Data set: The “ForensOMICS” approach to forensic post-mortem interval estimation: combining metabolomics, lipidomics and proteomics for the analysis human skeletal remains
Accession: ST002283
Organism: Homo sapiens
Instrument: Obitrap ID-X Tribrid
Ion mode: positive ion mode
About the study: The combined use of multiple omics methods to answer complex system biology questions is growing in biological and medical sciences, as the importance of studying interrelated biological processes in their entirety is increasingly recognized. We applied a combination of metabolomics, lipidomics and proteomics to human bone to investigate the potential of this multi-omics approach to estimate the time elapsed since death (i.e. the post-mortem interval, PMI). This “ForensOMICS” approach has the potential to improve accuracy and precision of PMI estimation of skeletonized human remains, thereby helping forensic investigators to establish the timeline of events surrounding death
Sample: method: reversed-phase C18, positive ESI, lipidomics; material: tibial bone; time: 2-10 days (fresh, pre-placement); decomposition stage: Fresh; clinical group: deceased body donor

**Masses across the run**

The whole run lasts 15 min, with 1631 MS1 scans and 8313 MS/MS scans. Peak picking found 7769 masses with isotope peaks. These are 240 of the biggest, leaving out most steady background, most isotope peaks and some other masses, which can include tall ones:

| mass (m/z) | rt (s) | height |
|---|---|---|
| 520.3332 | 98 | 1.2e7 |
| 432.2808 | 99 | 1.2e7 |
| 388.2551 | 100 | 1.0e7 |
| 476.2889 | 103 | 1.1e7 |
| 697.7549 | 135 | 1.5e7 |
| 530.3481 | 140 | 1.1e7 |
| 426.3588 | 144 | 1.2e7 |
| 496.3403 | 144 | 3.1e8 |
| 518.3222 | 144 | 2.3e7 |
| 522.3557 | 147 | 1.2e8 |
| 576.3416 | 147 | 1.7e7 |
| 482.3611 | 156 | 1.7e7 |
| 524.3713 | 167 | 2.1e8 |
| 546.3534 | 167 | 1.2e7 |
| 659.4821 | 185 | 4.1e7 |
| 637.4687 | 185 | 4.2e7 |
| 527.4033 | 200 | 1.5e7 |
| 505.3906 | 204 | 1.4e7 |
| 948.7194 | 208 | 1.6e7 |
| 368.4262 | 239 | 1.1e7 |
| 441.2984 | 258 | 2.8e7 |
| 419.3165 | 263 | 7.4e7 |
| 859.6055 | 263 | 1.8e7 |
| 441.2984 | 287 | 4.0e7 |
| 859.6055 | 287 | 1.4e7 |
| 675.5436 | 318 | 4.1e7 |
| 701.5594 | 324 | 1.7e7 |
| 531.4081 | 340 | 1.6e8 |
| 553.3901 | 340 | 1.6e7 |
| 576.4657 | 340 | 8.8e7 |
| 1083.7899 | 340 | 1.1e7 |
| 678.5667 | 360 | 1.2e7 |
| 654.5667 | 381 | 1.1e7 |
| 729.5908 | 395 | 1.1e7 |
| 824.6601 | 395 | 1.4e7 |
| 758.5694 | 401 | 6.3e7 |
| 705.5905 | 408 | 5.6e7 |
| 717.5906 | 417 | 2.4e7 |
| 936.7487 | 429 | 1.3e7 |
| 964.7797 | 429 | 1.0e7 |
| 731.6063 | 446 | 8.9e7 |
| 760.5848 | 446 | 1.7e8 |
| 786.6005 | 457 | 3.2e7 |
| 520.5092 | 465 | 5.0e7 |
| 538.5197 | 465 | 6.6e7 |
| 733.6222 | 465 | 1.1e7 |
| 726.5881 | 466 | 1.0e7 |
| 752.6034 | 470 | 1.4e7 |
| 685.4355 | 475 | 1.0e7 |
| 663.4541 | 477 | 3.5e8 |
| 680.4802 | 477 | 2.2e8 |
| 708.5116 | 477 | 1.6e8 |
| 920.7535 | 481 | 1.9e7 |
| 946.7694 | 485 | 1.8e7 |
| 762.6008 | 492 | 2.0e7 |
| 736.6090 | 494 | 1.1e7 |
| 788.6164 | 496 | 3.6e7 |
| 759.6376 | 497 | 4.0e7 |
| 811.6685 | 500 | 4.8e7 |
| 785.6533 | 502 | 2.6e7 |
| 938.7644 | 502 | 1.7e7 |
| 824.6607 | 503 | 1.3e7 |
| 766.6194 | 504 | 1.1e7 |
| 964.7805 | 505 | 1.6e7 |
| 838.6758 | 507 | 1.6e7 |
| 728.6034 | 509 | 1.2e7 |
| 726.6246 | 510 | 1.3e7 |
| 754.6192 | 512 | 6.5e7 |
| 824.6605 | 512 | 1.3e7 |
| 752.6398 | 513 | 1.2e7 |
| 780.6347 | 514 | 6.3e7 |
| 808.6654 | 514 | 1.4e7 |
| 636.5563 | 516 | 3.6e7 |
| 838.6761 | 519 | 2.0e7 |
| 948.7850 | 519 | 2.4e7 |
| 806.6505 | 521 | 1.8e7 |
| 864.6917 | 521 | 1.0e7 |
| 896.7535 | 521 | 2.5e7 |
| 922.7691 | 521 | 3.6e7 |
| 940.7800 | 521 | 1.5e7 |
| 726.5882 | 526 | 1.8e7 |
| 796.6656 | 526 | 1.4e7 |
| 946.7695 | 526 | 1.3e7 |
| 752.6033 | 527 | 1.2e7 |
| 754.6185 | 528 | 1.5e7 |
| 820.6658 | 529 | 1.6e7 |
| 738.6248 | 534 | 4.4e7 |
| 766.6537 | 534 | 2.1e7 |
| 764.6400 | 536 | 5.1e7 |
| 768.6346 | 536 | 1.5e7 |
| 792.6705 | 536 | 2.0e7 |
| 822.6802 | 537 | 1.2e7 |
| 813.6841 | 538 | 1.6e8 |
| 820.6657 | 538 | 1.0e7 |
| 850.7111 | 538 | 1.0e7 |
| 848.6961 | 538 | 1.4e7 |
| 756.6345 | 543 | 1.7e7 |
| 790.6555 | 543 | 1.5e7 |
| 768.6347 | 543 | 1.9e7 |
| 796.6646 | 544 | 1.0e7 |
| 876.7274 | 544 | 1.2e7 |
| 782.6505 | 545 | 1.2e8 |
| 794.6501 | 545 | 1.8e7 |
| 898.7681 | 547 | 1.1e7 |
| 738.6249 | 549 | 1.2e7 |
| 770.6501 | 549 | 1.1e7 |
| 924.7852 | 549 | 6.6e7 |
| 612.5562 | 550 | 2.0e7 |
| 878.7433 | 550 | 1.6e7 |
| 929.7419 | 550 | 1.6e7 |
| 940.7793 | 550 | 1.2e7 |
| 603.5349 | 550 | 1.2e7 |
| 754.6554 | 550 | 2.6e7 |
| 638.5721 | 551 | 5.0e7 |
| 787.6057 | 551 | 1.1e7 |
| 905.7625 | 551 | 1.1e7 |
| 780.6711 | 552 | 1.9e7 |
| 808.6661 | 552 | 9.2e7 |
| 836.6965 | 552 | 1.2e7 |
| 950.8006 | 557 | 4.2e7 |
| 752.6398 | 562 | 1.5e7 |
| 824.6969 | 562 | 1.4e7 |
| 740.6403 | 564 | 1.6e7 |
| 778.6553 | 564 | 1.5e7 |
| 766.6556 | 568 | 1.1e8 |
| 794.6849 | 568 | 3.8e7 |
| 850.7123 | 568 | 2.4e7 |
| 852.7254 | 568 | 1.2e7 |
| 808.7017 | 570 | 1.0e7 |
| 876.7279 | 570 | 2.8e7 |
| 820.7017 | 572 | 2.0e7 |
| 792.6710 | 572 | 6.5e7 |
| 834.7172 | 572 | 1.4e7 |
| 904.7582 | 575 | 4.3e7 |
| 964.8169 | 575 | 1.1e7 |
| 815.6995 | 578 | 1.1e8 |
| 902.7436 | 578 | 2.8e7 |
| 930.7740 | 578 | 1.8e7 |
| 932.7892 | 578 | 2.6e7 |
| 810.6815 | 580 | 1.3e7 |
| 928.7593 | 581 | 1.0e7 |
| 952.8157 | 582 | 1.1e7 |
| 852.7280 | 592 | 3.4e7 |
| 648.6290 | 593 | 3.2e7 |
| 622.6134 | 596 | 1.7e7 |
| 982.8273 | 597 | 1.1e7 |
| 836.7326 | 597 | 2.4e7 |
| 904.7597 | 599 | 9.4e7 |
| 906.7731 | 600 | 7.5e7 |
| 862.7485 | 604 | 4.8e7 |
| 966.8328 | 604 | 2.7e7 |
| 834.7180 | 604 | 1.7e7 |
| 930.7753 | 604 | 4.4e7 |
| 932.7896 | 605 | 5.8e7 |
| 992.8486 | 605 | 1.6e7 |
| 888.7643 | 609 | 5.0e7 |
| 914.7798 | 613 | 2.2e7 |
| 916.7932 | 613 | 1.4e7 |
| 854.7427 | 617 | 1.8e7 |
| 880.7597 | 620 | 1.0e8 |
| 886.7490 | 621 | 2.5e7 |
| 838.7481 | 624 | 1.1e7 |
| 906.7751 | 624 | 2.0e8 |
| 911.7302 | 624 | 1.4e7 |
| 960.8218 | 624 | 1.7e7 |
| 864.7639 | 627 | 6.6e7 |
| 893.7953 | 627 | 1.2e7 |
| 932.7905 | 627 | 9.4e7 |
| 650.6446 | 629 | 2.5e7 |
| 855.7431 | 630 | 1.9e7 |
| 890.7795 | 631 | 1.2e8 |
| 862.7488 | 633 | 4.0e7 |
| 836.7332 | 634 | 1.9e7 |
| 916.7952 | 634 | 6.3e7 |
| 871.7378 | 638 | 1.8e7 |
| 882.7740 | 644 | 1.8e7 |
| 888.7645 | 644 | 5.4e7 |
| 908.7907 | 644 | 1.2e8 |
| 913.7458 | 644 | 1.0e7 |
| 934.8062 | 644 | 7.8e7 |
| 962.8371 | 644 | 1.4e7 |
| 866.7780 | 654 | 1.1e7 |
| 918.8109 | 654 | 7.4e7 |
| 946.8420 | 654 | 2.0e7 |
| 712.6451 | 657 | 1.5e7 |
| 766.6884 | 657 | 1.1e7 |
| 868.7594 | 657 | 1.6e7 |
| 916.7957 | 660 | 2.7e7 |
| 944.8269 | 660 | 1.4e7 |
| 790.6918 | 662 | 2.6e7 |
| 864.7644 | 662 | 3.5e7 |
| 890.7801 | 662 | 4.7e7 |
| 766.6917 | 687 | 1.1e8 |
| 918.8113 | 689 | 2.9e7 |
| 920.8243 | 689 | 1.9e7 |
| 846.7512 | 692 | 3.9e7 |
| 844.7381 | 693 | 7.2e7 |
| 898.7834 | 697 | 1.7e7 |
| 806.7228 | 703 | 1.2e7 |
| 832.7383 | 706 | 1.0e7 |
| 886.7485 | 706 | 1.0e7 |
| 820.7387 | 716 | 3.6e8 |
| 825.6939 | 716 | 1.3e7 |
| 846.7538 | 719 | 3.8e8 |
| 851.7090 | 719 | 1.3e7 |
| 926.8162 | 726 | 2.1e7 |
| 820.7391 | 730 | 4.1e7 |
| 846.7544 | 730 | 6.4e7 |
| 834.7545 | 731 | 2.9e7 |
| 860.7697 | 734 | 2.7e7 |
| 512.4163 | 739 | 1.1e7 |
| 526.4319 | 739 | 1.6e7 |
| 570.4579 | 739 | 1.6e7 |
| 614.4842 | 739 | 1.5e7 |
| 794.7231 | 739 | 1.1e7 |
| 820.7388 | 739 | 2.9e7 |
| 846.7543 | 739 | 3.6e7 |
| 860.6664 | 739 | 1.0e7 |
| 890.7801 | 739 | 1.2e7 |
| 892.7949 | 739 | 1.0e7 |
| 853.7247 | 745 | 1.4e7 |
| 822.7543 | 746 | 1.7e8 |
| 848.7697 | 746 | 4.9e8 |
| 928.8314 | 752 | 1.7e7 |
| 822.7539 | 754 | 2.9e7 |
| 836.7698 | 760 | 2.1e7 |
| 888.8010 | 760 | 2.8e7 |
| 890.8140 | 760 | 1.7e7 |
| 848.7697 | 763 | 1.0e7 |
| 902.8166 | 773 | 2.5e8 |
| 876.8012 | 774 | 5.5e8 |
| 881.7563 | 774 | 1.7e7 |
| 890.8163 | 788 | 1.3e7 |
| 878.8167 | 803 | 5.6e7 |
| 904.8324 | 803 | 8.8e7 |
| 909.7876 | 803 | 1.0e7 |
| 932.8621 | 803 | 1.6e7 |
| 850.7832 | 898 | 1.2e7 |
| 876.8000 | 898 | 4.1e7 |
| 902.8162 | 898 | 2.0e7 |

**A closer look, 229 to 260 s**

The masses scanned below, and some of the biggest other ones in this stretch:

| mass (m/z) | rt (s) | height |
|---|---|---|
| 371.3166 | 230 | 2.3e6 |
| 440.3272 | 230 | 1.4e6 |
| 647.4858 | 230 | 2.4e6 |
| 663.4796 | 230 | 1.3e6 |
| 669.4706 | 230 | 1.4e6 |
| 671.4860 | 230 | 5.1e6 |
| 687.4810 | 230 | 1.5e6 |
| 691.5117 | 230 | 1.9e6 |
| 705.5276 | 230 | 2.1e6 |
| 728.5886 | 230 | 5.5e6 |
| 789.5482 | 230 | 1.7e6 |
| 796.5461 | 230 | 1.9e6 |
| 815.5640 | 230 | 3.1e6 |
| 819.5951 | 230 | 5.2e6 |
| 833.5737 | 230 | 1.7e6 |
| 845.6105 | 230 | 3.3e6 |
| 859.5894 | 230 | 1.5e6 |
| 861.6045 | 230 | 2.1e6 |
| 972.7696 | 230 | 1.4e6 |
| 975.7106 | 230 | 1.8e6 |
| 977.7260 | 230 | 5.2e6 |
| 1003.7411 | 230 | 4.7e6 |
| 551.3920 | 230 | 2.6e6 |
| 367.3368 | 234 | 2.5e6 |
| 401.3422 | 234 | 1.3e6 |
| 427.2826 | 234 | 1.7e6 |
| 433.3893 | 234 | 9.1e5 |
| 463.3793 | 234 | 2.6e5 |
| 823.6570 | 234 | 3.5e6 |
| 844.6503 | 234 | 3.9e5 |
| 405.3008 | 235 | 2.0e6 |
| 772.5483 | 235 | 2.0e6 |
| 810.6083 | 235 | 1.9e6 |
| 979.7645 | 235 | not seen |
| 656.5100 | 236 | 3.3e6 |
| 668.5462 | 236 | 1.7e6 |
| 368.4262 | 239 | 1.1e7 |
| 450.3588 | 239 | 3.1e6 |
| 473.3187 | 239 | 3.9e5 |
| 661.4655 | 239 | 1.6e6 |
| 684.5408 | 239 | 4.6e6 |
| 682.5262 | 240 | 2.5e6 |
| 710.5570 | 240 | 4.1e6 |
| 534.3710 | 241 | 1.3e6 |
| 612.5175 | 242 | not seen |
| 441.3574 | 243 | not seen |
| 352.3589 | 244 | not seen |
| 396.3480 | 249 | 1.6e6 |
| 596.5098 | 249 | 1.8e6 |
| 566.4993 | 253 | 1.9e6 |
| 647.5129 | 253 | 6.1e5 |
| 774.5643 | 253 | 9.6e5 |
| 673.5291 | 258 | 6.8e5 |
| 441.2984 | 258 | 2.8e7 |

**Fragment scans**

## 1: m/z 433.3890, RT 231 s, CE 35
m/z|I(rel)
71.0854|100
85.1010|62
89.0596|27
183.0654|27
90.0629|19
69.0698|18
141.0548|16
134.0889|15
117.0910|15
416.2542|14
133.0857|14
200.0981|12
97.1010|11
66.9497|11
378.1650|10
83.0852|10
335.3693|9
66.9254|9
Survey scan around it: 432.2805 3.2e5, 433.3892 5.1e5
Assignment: Ion formula probably C25H53O5+. This scan alone may not settle the call. (p = 0.72).
Peaks:
- 69.0698 C5H9+
- 71.0854 C5H11+
- 83.0852 C6H11+
- 85.1010 C6H13+
- 97.1010 C7H13+
- 117.0910 C6H13O2+
Candidates for C25H52O5 [M+H]+, with the chance of each:
- 2-[2-[2-(2-heptadecoxyethoxy)ethoxy]ethoxy]ethanol, CCCCCCCCCCCCCCCCCOCCOCCOCCOCCO (0.11)
- 1-[2-[2-[2-(2-pentoxyethoxy)ethoxy]ethoxy]ethoxy]dodecane, CCCCCCCCCCCCOCCOCCOCCOCCOCCCCC (0.04)
- not listed (0.85)

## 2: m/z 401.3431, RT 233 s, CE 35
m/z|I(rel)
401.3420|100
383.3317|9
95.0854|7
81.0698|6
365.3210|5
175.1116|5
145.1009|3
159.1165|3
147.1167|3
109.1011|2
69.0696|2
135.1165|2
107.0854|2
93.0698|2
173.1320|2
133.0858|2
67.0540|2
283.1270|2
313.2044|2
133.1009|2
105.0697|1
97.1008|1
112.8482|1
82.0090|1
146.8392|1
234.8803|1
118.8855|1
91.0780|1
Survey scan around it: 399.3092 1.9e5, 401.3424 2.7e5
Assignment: Composition C27H45O2+; not identified further. (p = 1.00). Likely class: Steroids and steroid derivatives.
Peaks:
- 67.0540 C5H7+
- 69.0696 C5H9+
- 81.0698 C6H9+
- 93.0698 C7H9+
- 95.0854 C7H11+
- 97.1008 C7H13+
- 105.0697 C8H9+
- 107.0854 C8H11+
- 109.1011 C8H13+
- 135.1165 C10H15+
- 145.1009 C11H13+
- 147.1167 C11H15+
- 159.1165 C12H15+
- 173.1320 C13H17+
- 175.1116 C12H15O+
- 365.3210 C27H41+ (2 H2O lost)
- 383.3317 C27H43O+ (H2O lost)
- 401.3420 precursor

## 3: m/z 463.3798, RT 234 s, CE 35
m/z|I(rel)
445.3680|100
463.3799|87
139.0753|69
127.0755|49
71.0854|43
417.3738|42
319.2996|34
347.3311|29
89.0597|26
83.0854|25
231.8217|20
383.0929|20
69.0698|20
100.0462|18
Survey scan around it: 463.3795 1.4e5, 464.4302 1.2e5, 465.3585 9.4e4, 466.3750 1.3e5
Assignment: Ion formula probably C29H51O4+. (p = 0.58).
Peaks:
- 69.0698 C5H9+
- 71.0854 C5H11+
- 83.0854 C6H11+
- 127.0755 C7H11O2+
- 139.0753 C8H11O2+
- 319.2996 C22H39O+
- 347.3311 C24H43O+
- 417.3738 C28H49O2+ (CH2O2 lost)
- 445.3680 C29H49O3+ (H2O lost)
- 463.3799 precursor
Candidates for C29H50O4 [M+H]+, with the chance of each:
- Alpha-Tocospiro A, CC(=O)C1(O)C(C)=C(C)C(=O)C12CCC(C)(CCCC(C)CCCC(C)CCCC(C)C)O2 (0.24)
- CC(=O)C12OC(C)(CCCC(C)CCCC(C)CCCC(C)C)CCC1(O)C(=O)C(C)=C2C (0.07)
- CC1=C(C)C(=O)C2(C)OC(C)(CCCC(C)CCCC(C)CCCC(C)C)CCC2(O)C1=O (0.05)
- CC1=C(C)C(=O)C2(CCC(C)(O)CCCC(C)CCCC(C)CCCC(C)C)OC2(C)C1=O (0.05)
- CC1=C(C)C(=O)C2(CCC(C)(CCCC(C)CCCC(C)CCCC(C)C)O2)C(C)(O)C1=O (0.05)
- not listed (0.54)

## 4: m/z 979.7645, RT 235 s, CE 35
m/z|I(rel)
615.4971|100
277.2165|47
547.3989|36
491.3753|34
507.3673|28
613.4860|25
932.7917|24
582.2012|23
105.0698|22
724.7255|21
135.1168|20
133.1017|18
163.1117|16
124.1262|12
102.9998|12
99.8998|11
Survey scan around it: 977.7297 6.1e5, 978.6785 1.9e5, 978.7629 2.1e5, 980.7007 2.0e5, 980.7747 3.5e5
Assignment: Fragments with one fitting formula: 163.1117 C11H15O+, 135.1168 C10H15+, 105.0698 C8H9+.

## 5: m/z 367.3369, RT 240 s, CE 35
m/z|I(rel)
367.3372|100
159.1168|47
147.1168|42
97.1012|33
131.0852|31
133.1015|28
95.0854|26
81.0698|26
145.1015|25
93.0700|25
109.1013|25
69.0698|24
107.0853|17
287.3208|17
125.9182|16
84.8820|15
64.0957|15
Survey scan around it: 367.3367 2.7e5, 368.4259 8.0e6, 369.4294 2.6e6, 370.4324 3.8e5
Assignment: Composition C27H43+; not identified further. (p = 0.97). Likely class: Steroids and steroid derivatives.
Peaks:
- 69.0698 C5H9+
- 81.0698 C6H9+
- 93.0700 C7H9+
- 95.0854 C7H11+
- 97.1012 C7H13+
- 107.0853 C8H11+
- 109.1013 C8H13+
- 131.0852 C10H11+
- 145.1015 C11H13+
- 147.1168 C11H15+
- 159.1168 C12H15+
- 367.3372 precursor
Candidates for C27H46O2 [M+H-2H2O]+, with the chance of each:
- 7alpha-Hydroxycholesterol, CC(C)CCCC(C)C1CCC2C3C(O)C=C4CC(O)CCC4(C)C3CCC12C (0.21)
- 4beta-hydroxy-cholesterol (LMST01010014), CC(C)CCCC(C)C1CCC2C3CC=C4C(O)C(O)CCC4(C)C3CCC12C (0.08)
- CC(C)CCCC(C)C1CCC2C3C=CC4(O)CC(O)CCC4(C)C3CCC12C (0.07)
- 25-Hydroxycholesterol, CC(CCCC(C)(C)O)C1CCC2C3CC=C4CC(O)CCC4(C)C3CCC12C (0.06)
- CC(C)CCCC(C)C1CCC2C3CC=C4CC(O)CCC4(C)C3C(O)CC12C (0.05)
- not listed (0.53)

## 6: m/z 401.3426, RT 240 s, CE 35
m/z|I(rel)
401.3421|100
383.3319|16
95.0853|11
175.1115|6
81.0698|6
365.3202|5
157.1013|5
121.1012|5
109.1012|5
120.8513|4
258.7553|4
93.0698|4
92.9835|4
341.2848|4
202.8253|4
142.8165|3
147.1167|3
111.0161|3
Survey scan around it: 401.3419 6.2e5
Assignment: Composition C27H45O2+; not identified further. (p = 1.00).
Peaks:
- 81.0698 C6H9+
- 93.0698 C7H9+
- 95.0853 C7H11+
- 109.1012 C8H13+
- 121.1012 C9H13+
- 147.1167 C11H15+
- 157.1013 C12H13+
- 175.1115 C12H15O+
- 341.2848 C24H37O+ (C3H8O lost)
- 365.3202 C27H41+ (2 H2O lost)
- 383.3319 C27H43O+ (H2O lost)
- 401.3421 precursor

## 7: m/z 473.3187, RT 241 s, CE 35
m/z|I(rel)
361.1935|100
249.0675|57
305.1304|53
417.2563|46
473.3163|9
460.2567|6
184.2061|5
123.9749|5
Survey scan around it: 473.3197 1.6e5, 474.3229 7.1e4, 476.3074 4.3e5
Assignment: Ion C29H46O3P+, likely [M+H]+ of C29H45O3P; structure open. (p = 0.91). Likely class: Benzene and substituted derivatives.
Peaks:
- 249.0675 C13H14O3P+
- 305.1304 C17H22O3P+
- 361.1935 C21H30O3P+
- 417.2563 C25H38O3P+ (C4H8 lost)
- 473.3163 precursor
Candidates for C29H45O3P [M+H]+, with the chance of each:
- CC(C)(C)c1ccc(OP(C)(=O)Oc2ccc(C(C)(C)C)cc2C(C)(C)C)c(C(C)(C)C)c1 (0.25)
- bis(2,4-ditert-butylphenyl) methyl phosphite, COP(Oc1ccc(C(C)(C)C)cc1C(C)(C)C)Oc1ccc(C(C)(C)C)cc1C(C)(C)C (0.14)
- Cc1cc(C(C)(C)C)c(OP(O)Oc2ccc(C(C)(C)C)cc2C(C)(C)C)c(C(C)(C)C)c1 (0.11)
- not listed (0.50)

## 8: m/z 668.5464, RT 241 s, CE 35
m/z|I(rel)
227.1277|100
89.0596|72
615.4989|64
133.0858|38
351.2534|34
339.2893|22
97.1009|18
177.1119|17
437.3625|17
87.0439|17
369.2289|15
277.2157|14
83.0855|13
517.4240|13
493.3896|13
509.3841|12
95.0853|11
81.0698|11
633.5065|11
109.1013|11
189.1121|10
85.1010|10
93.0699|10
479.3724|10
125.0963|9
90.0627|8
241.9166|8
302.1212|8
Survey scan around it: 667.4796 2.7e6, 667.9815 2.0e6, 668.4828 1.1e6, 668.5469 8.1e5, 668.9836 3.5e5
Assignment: Ion formula probably C39H74NO7+. The spectrum may be mixed.
Peaks:
- 81.0698 C6H9+
- 83.0855 C6H11+
- 85.1010 C6H13+
- 87.0439 C4H7O2+
- 93.0699 C7H9+
- 95.0853 C7H11+
- 97.1009 C7H13+
- 109.1013 C8H13+
- 125.0963 C8H13O+
- 189.1121 C9H17O4+
- 227.1277 C12H19O4+
- 277.2157 C18H29O2+
- 339.2893 C21H39O3+
- 351.2534 C21H35O4+
- 437.3625 C27H49O4+
- 479.3724 C29H51O5+
- 493.3896 C30H53O5+
- 509.3841 C30H53O6+
- 615.4989 C39H67O5+ (2 H2O + NH3 lost)
- 633.5065 C39H69O6+ (H2O + NH3 lost)

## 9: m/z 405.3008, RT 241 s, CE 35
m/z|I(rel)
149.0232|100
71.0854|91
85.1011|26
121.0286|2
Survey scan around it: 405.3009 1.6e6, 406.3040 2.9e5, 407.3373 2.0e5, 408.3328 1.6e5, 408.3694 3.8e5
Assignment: Tentatively 2-O-(6-methylheptyl) 1-O-nonyl benzene-1,2-dicarboxylate, CCCCCCCCCOC(=O)c1ccccc1C(=O)OCCCCCC(C)C or a related isomer (C25H40O4, [M+H]+). (p = 0.52). Likely class: Benzene and substituted derivatives.
Peaks:
- 71.0854 C5H11+
- 85.1011 C6H13+
- 149.0232 C8H5O3+

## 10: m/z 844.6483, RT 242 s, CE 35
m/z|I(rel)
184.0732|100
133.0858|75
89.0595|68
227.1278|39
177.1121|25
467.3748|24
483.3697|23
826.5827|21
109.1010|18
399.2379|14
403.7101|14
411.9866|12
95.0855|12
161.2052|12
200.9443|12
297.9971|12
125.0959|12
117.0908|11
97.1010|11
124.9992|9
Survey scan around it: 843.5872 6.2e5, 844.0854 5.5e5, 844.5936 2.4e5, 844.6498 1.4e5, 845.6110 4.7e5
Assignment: Fragments with one fitting formula: 125.0959 C8H13O+, 117.0908 C6H13O2+, 109.1010 C8H13+, 97.1010 C7H13+, 95.0855 C7H11+, 89.0595 C4H9O2+. Often a marker: 89.0595 (polyethylene glycol unit); isomers are possible. The spectrum may be mixed.

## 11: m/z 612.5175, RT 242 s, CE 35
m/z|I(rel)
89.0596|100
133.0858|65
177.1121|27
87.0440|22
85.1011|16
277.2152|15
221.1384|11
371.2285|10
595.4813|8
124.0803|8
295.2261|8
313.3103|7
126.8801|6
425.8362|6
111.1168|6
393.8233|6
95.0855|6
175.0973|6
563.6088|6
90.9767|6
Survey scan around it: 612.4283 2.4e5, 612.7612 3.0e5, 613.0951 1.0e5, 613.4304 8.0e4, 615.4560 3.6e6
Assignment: Ion C36H70NO6+, likely [M+NH4]+ of C36H66O6; structure open. This scan alone may not settle the call. (p = 0.72).
Peaks:
- 85.1011 C6H13+
- 87.0440 C4H7O2+
- 95.0855 C7H11+
- 111.1168 C8H15+
- 277.2152 C18H29O2+
- 295.2261 C18H31O3+
- 313.3103 C20H41O2+

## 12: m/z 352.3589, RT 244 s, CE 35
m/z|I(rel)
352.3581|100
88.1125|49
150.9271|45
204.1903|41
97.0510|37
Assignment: Ion formula probably C23H46NO+. This scan alone may not settle the call.

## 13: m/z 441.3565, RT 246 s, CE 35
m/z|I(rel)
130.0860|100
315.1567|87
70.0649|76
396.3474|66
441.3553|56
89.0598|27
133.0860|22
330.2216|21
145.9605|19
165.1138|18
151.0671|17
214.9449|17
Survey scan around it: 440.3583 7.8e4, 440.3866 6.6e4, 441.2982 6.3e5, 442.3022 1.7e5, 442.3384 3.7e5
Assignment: Fragments with one fitting formula: 130.0860 C6H12NO2+, 89.0598 C4H9O2+, 70.0649 C4H8N+. Often a marker: 89.0598 (polyethylene glycol unit), 70.0649 (proline immonium); isomers are possible.

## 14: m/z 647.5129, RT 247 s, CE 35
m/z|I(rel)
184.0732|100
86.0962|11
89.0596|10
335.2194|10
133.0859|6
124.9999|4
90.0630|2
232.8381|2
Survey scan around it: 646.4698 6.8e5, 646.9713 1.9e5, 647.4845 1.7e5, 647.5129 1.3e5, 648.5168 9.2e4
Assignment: Ion C35H72N2O6P+, likely [M+H]+ of C35H71N2O6P; structure open. (p = 0.97). Likely class: Sphingolipids.
Peaks:
- 86.0962 C5H12N+
- 124.9999 C2H6O4P+
- 184.0732 C5H15NO4P+

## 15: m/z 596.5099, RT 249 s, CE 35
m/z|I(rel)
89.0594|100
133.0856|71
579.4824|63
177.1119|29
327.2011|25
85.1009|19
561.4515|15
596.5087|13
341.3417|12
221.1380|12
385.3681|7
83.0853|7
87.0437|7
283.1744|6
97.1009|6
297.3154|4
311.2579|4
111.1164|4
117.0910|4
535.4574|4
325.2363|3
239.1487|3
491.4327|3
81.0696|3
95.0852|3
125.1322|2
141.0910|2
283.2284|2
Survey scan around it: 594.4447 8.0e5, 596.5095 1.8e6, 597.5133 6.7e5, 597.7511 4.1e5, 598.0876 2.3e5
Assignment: Ion C32H70NO8+, likely [M+NH4]+ of C32H66O8; structure open. (p = 0.94). Likely class: Organooxygen compounds.
Peaks:
- 83.0853 C6H11+
- 85.1009 C6H13+
- 87.0437 C4H7O2+
- 97.1009 C7H13+
- 283.1744 C12H27O7+
- 297.3154 C20H41O+
- 311.2579 C19H35O3+
- 327.2011 C14H31O8+
- 579.4824 C32H67O8+ (NH3 lost)
- 596.5087 precursor
Candidates for C32H66O8 [M+NH4]+, with the chance of each:
- CCCCCCCCCCCCCCCCCCOCCOCCOCCOCCOCCOCCOCCO (0.51)
- not listed (0.49)

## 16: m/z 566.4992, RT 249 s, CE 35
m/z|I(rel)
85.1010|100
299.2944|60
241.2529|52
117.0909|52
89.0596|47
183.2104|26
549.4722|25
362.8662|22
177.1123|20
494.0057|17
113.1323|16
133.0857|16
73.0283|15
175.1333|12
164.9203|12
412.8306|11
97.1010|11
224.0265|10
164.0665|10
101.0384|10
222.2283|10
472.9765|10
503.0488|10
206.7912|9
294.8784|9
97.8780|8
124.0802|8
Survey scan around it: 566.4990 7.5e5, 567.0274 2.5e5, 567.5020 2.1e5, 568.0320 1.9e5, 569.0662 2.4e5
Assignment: Ion C31H68NO7+, likely [M+NH4]+ of C31H64O7; structure open. (p = 0.91). Likely class: Organooxygen compounds.
Peaks:
- 73.0283 C3H5O2+
- 85.1010 C6H13+
- 97.1010 C7H13+
- 101.0384 C8H5+
- 113.1323 C8H17+
- 117.0909 C6H13O2+
- 175.1333 C9H19O3+
- 183.2104 C13H27+
- 241.2529 C16H33O+
- 299.2944 C19H39O2+
- 549.4722 C31H65O7+ (NH3 lost)
Candidates for C31H64O7 [M+NH4]+, with the chance of each:
- CCCCCCCCCCCCCOCC(C)OCC(C)OCC(C)OCC(C)OCC(C)OCC(C)O (in silico) (0.18)
- not listed (0.82)

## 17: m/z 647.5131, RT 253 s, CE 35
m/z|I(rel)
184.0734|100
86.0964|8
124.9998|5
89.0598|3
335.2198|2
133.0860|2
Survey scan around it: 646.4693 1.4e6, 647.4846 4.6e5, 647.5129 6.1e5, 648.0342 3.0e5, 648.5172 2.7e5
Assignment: Ion C35H72N2O6P+, likely [M+H]+ of C35H71N2O6P; structure open. (p = 1.00). Likely class: Sphingolipids.
Peaks:
- 86.0964 C5H12N+
- 124.9998 C2H6O4P+
- 184.0734 C5H15NO4P+

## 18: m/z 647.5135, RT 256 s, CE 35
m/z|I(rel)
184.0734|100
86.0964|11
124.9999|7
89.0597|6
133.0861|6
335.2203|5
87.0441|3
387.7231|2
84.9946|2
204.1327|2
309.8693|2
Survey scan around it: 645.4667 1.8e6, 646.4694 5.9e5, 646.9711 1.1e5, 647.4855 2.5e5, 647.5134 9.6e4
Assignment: Ion C35H72N2O6P+, likely [M+H]+ of C35H71N2O6P; structure open. (p = 0.98). Likely class: Sphingolipids.
Peaks:
- 86.0964 C5H12N+
- 124.9999 C2H6O4P+
- 184.0734 C5H15NO4P+

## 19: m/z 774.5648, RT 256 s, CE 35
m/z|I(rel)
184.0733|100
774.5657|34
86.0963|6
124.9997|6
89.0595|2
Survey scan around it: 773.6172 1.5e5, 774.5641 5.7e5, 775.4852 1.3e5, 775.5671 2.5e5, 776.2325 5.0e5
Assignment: Composition C42H81NO9P+; not identified further. (p = 0.95). Likely class: Glycerophospholipids.
Peaks:
- 86.0963 C5H12N+
- 124.9997 C2H6O4P+
- 184.0733 C5H15NO4P+
- 774.5657 precursor

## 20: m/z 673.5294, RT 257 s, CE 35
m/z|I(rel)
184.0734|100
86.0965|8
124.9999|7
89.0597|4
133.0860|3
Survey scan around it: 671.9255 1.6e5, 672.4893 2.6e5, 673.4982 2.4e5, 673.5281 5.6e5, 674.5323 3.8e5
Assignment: [M+H]+ of SM 32:2;O2, C37H73N2O6P (rule-based lipid annotation). Sum composition; the individual chains are not resolved.
Peaks:
- 86.0965 C5H12N+
- 124.9999 C2H6O4P+
- 184.0734 C5H15NO4P+

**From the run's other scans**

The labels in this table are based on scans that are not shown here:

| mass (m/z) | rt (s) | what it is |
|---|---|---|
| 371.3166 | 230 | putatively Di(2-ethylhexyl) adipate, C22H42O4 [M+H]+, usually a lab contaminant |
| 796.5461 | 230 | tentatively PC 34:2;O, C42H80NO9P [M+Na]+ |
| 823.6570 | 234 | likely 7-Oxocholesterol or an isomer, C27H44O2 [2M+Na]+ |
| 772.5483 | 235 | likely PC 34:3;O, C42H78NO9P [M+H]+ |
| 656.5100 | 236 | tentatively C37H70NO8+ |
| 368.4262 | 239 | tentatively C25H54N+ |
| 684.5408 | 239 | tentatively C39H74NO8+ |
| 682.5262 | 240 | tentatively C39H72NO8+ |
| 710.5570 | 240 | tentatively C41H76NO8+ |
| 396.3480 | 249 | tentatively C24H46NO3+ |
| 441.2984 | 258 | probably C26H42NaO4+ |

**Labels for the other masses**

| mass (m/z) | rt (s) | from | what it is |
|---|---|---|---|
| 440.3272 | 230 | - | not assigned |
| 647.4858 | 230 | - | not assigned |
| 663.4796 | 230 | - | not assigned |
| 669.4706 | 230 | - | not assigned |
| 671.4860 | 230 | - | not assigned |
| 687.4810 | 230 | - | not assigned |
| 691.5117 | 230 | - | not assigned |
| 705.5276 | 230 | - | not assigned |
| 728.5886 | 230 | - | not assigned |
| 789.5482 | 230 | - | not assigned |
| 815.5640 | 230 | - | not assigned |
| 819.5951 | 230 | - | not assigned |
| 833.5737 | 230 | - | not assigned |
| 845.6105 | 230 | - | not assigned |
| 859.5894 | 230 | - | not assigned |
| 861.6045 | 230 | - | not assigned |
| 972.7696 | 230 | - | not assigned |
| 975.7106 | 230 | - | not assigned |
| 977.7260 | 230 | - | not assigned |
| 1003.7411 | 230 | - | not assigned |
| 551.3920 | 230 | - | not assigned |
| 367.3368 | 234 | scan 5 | C27H43+ |
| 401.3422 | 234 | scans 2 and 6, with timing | probably [M+H]+ of the molecule that gives 823.6570 (likely 7-Oxocholesterol or an isomer) |
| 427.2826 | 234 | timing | probably [M+Na]+ of the molecule that gives 405.3008 (C25H40O4), usually a lab contaminant |
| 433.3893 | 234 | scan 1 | tentatively C25H53O5+ |
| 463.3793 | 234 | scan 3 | tentatively C29H51O4+ |
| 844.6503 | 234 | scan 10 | not assigned |
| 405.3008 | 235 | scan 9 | tentatively 2-O-(6-methylheptyl) 1-O-nonyl benzene-1,2-dicarboxylate or an isomer, C25H40O4 [M+H]+, usually a lab contaminant |
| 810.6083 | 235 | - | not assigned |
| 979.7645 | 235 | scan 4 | not assigned |
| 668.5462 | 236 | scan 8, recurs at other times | tentatively C39H74NO7+ (the spectrum may be mixed) (perhaps background, or a peak's tail) |
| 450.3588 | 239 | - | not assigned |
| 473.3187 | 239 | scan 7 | probably C29H45O3P [M+H]+ |
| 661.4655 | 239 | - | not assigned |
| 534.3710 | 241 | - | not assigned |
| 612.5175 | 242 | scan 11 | probably C36H66O6 [M+NH4]+ (not in the survey scan, so doubtful) |
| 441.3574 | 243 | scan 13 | not assigned |
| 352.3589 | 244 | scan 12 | tentatively C23H46NO+ (not in the survey scan, so doubtful) |
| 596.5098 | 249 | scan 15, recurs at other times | probably C32H66O8 [M+NH4]+ (perhaps background, or a peak's tail) |
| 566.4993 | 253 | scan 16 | probably C31H64O7 [M+NH4]+ |
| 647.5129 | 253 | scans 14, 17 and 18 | probably C35H71N2O6P [M+H]+ |
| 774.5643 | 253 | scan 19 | C42H81NO9P+ |
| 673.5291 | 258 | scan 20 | SM 32:2;O2, C37H73N2O6P [M+H]+ |

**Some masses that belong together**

- At 234 s, 2 masses probably come from one molecule, likely 7-Oxocholesterol or an isomer (C27H44O2): 823.6570 [2M+Na]+ and 401.3422 [M+H]+.
- At 235 s, 2 masses probably come from one molecule, tentatively 2-O-(6-methylheptyl) 1-O-nonyl benzene-1,2-dicarboxylate or an isomer (C25H40O4), usually a lab contaminant: 405.3008 [M+H]+ and 427.2826 [M+Na]+.